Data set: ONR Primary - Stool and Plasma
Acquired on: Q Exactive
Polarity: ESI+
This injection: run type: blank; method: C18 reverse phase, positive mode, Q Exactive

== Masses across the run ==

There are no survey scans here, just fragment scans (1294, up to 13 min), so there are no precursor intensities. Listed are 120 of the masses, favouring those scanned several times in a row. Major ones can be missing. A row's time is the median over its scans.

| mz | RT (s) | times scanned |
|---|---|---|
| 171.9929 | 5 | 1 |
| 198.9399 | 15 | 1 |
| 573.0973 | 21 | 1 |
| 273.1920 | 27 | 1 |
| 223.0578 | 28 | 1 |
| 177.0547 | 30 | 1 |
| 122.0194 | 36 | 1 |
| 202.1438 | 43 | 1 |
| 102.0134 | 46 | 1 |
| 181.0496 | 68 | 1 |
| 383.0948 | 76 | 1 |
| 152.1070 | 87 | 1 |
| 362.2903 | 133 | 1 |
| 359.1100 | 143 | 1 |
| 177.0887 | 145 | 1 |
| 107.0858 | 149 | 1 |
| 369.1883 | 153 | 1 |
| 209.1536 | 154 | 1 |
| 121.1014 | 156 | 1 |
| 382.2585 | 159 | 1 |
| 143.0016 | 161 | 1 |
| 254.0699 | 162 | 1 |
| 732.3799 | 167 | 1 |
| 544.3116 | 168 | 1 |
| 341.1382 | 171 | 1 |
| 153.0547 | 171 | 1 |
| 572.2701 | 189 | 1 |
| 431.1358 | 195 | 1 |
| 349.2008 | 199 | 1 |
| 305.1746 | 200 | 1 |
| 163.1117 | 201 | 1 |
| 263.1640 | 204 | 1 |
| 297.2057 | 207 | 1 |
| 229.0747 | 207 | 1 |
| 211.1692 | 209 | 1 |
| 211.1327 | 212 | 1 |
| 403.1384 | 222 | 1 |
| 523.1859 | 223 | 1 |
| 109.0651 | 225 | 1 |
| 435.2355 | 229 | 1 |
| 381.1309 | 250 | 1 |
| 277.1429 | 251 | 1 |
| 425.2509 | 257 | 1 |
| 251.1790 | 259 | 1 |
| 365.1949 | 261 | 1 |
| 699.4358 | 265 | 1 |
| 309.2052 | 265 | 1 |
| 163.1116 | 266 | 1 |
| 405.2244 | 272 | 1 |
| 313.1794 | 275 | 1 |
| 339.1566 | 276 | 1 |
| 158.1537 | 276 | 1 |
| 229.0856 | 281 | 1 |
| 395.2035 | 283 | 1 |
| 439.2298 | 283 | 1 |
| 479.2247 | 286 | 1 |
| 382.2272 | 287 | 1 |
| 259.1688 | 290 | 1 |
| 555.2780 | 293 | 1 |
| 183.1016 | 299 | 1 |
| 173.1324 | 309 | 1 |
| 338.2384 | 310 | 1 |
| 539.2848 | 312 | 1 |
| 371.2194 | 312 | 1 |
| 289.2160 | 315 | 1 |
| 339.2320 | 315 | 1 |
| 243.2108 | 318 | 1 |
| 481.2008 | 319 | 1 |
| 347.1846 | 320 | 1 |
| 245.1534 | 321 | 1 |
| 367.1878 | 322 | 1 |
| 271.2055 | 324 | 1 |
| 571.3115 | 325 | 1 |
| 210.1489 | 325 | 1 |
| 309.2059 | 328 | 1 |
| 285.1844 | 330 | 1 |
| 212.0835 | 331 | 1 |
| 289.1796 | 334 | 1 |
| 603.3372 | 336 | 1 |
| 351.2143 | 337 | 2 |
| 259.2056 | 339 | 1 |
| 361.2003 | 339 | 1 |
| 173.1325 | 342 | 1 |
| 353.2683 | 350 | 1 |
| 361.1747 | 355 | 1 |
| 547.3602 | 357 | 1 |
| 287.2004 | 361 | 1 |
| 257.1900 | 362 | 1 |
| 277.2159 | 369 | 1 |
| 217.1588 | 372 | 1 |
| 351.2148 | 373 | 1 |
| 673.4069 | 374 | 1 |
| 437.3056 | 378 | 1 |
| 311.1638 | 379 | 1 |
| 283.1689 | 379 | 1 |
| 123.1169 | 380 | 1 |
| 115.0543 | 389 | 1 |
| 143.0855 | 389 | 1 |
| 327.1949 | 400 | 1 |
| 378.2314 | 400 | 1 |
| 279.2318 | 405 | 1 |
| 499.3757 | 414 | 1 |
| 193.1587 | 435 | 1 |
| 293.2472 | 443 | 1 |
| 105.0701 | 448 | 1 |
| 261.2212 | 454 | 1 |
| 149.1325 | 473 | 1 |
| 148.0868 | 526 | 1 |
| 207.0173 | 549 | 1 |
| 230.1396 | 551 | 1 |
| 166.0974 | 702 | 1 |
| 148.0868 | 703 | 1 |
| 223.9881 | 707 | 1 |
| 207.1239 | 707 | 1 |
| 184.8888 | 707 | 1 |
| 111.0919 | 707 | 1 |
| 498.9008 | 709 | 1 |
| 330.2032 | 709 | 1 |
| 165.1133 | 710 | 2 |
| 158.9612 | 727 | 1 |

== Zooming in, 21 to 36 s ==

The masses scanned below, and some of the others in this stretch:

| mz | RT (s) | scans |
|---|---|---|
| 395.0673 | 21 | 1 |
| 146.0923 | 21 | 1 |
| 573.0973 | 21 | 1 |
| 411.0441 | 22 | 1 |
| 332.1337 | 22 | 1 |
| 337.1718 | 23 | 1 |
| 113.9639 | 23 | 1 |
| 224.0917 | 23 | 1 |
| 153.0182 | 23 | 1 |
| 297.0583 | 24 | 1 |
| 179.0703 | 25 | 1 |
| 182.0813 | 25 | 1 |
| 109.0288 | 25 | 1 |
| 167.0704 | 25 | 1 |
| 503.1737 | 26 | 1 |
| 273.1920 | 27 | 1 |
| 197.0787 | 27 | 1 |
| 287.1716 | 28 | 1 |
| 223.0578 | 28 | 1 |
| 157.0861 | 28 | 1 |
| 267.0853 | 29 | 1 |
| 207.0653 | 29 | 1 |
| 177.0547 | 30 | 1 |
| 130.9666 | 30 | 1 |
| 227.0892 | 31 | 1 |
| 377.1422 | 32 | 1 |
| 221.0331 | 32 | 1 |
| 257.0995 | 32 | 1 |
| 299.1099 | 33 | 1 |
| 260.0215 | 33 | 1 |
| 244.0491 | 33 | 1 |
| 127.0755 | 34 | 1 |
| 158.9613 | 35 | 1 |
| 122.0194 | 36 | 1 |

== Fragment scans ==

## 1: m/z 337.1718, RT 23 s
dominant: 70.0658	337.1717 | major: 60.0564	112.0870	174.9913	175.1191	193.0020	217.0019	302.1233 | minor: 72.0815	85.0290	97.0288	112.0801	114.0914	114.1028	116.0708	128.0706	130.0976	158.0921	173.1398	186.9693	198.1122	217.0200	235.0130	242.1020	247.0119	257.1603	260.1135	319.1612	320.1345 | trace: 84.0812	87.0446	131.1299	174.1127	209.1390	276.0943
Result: Reads as calcium adduct ion (CaC14H33O4S+).

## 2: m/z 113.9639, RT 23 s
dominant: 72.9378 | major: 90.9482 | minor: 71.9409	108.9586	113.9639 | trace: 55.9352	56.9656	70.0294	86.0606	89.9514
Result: Likely inorganic or metal-containing ion.

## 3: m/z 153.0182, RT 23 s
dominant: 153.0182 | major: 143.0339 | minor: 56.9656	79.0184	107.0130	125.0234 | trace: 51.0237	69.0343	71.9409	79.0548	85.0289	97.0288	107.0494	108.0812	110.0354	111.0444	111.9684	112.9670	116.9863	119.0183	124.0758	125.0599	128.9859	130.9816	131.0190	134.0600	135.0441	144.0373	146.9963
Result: Losses from the precursor: CO to 125.0234, CH2O2 to 107.0130, C2H2O3 to 79.0184. Ion formula C7H5O4+; adduct and structure open. This scan alone may not settle the call.

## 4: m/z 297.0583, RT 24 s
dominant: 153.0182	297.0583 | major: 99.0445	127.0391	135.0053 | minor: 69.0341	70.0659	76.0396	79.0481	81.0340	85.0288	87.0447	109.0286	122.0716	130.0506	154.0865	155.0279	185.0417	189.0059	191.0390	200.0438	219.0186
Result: Losses from the precursor: C6H10O5 to 135.0053. Tentative composition C11H14NaO8+. Another ion of the same compound would help confirm this.

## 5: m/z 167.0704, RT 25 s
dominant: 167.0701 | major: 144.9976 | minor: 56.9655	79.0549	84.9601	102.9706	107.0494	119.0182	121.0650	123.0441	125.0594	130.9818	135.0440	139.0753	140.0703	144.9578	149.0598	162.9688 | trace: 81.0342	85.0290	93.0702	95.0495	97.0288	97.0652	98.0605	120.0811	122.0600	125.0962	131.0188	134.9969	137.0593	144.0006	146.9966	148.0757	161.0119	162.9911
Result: Losses from the precursor: CO to 139.0753, CH4O to 135.0440, CH2O2 to 121.0650, C2H4O2 to 107.0494. Low-mass fragments fit 125.0594 C7H9O2+, 123.0441 C7H7O2+, 122.0600 C7H8NO+, 121.0650 C8H9O+, 107.0494 C7H7O+.

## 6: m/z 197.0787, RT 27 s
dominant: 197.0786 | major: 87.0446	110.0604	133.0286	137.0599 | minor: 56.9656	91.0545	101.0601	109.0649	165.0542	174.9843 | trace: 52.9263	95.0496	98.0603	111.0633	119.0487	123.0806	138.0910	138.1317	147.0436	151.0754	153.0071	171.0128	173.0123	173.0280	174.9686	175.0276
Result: Tentative composition C8H14NaO4+. The call may need more than this one scan.

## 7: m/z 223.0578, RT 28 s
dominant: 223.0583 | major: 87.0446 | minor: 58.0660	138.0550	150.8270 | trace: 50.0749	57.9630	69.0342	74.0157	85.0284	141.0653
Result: Tentative composition C9H12NaO5+. Another ion of the same compound would help confirm this.

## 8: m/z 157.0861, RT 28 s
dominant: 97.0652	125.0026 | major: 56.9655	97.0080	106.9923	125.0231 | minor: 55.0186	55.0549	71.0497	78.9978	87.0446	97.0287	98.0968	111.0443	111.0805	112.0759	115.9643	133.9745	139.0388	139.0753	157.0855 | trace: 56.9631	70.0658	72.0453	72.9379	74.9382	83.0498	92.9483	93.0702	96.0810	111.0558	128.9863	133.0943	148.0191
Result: Losses from the precursor: H2O to 139.0753, CH2O2 to 111.0805, C2H4O2 to 97.0652. Ion formula C8H13O3+; adduct and structure open. This scan alone may not settle the call. Some main peaks are unassigned, so the spectrum may be mixed.

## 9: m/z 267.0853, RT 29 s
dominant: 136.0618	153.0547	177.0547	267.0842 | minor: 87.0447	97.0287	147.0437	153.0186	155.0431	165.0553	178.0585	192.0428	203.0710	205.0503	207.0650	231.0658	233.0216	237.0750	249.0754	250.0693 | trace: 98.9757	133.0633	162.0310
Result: Losses from the precursor: H2O to 249.0754, C2H4O2 to 207.0650. Low-mass fragments fit 153.0547 C8H9O3+, 136.0618 C5H6N5+, 97.0287 C5H5O2+.

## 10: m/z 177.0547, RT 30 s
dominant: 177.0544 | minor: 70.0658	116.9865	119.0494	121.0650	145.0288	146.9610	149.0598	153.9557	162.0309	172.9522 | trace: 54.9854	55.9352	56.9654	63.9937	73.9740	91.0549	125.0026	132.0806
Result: Losses from the precursor: CO to 149.0598, CH4O to 145.0288, C3H2O3 to 91.0549. Low-mass fragments fit 121.0650 C8H9O+.

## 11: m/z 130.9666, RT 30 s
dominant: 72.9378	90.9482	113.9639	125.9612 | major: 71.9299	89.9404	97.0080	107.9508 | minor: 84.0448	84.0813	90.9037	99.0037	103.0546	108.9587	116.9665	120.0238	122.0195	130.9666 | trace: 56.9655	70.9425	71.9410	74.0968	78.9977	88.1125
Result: Likely inorganic or metal-containing ion.

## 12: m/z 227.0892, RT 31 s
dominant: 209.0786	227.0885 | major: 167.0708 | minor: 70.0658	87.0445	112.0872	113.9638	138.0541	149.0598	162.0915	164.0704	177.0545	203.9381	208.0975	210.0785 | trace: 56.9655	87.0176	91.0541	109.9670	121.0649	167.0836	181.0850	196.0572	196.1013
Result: Losses from the precursor: H2O to 209.0786. Low-mass fragments fit 112.0872 C5H10N3+, 91.0541 C7H7+, 87.0445 C4H7O2+.

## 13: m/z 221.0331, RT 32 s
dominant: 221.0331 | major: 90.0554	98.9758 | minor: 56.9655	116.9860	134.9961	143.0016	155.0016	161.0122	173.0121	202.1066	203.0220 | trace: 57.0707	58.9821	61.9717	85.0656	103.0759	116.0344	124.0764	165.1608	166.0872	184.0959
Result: Reads as calcium adduct ion (CaC6H13O6+).

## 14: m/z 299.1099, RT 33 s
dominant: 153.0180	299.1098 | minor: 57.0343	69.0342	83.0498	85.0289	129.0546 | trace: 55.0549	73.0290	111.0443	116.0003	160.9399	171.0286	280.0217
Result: Tentative composition C12H20NaO7+. The call may need more than this one scan.
Structure candidates for C12H20O7 [M+Na]+, most likely first:
Triethyl citrate, CCOC(=O)CC(O)(CC(=O)OCC)C(=O)OCC: 0.23
something else: 0.77

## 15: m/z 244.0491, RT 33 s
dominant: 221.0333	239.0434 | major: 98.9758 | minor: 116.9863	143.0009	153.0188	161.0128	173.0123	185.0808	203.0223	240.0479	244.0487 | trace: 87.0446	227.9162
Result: Likely metal adduct ion.

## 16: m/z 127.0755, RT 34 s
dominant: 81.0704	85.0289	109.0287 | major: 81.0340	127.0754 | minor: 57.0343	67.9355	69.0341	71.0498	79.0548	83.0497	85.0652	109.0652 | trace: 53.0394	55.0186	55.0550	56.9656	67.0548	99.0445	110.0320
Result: Losses from the precursor: H2O to 109.0652, C3H6 to 85.0289, CH2O2 to 81.0704, C2H6O to 81.0340. C7H11O2+; most likely C7H10O2 as [M+H]+. No structure assigned.
Structure candidates for C7H10O2 [M+H]+, most likely first:
2-oxohept-3-enal, CCCC=CC(=O)C=O: 0.09
5-propylfuran-3-one, CCCC1=CC(=O)CO1: 0.06
2-propylbut-2-enedial, CCCC(C=O)=CC=O: 0.04
4-oxohept-2-enal, CCCC(=O)C=CC=O: 0.04
something else: 0.77

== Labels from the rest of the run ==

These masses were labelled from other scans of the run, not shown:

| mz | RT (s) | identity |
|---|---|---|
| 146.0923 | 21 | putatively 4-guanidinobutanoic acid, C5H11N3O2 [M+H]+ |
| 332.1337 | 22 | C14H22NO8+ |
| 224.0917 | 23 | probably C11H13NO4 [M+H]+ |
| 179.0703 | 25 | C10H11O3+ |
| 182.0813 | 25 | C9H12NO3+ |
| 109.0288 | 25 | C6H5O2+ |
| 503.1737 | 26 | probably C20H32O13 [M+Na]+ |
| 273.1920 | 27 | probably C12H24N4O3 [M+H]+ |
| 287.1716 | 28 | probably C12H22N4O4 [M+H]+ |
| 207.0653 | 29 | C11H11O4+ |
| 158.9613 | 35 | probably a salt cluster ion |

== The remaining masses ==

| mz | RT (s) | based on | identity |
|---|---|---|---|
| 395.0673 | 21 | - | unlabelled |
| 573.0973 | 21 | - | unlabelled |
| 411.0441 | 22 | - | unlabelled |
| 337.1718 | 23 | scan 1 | probably a calcium adduct ion |
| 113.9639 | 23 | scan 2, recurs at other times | probably an inorganic or metal-containing ion (perhaps background, or a peak's tail) |
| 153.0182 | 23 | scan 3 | probably C7H5O4+ |
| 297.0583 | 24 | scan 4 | tentatively C11H14NaO8+ |
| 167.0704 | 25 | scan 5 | unlabelled |
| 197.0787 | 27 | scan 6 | tentatively C8H14NaO4+ |
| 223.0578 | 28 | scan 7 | tentatively C9H12NaO5+ |
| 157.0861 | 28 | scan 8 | probably C8H13O3+ (the spectrum may be mixed) |
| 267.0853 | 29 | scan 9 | unlabelled |
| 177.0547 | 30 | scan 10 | unlabelled |
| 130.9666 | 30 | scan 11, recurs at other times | probably an inorganic or metal-containing ion (perhaps background, or a peak's tail) |
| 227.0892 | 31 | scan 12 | unlabelled |
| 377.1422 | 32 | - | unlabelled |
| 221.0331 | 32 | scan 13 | probably a calcium adduct ion |
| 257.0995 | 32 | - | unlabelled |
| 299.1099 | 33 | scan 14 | tentatively C12H20NaO7+ |
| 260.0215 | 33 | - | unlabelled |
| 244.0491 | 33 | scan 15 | probably a metal adduct ion |
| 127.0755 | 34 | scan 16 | probably C7H10O2 [M+H]+ |
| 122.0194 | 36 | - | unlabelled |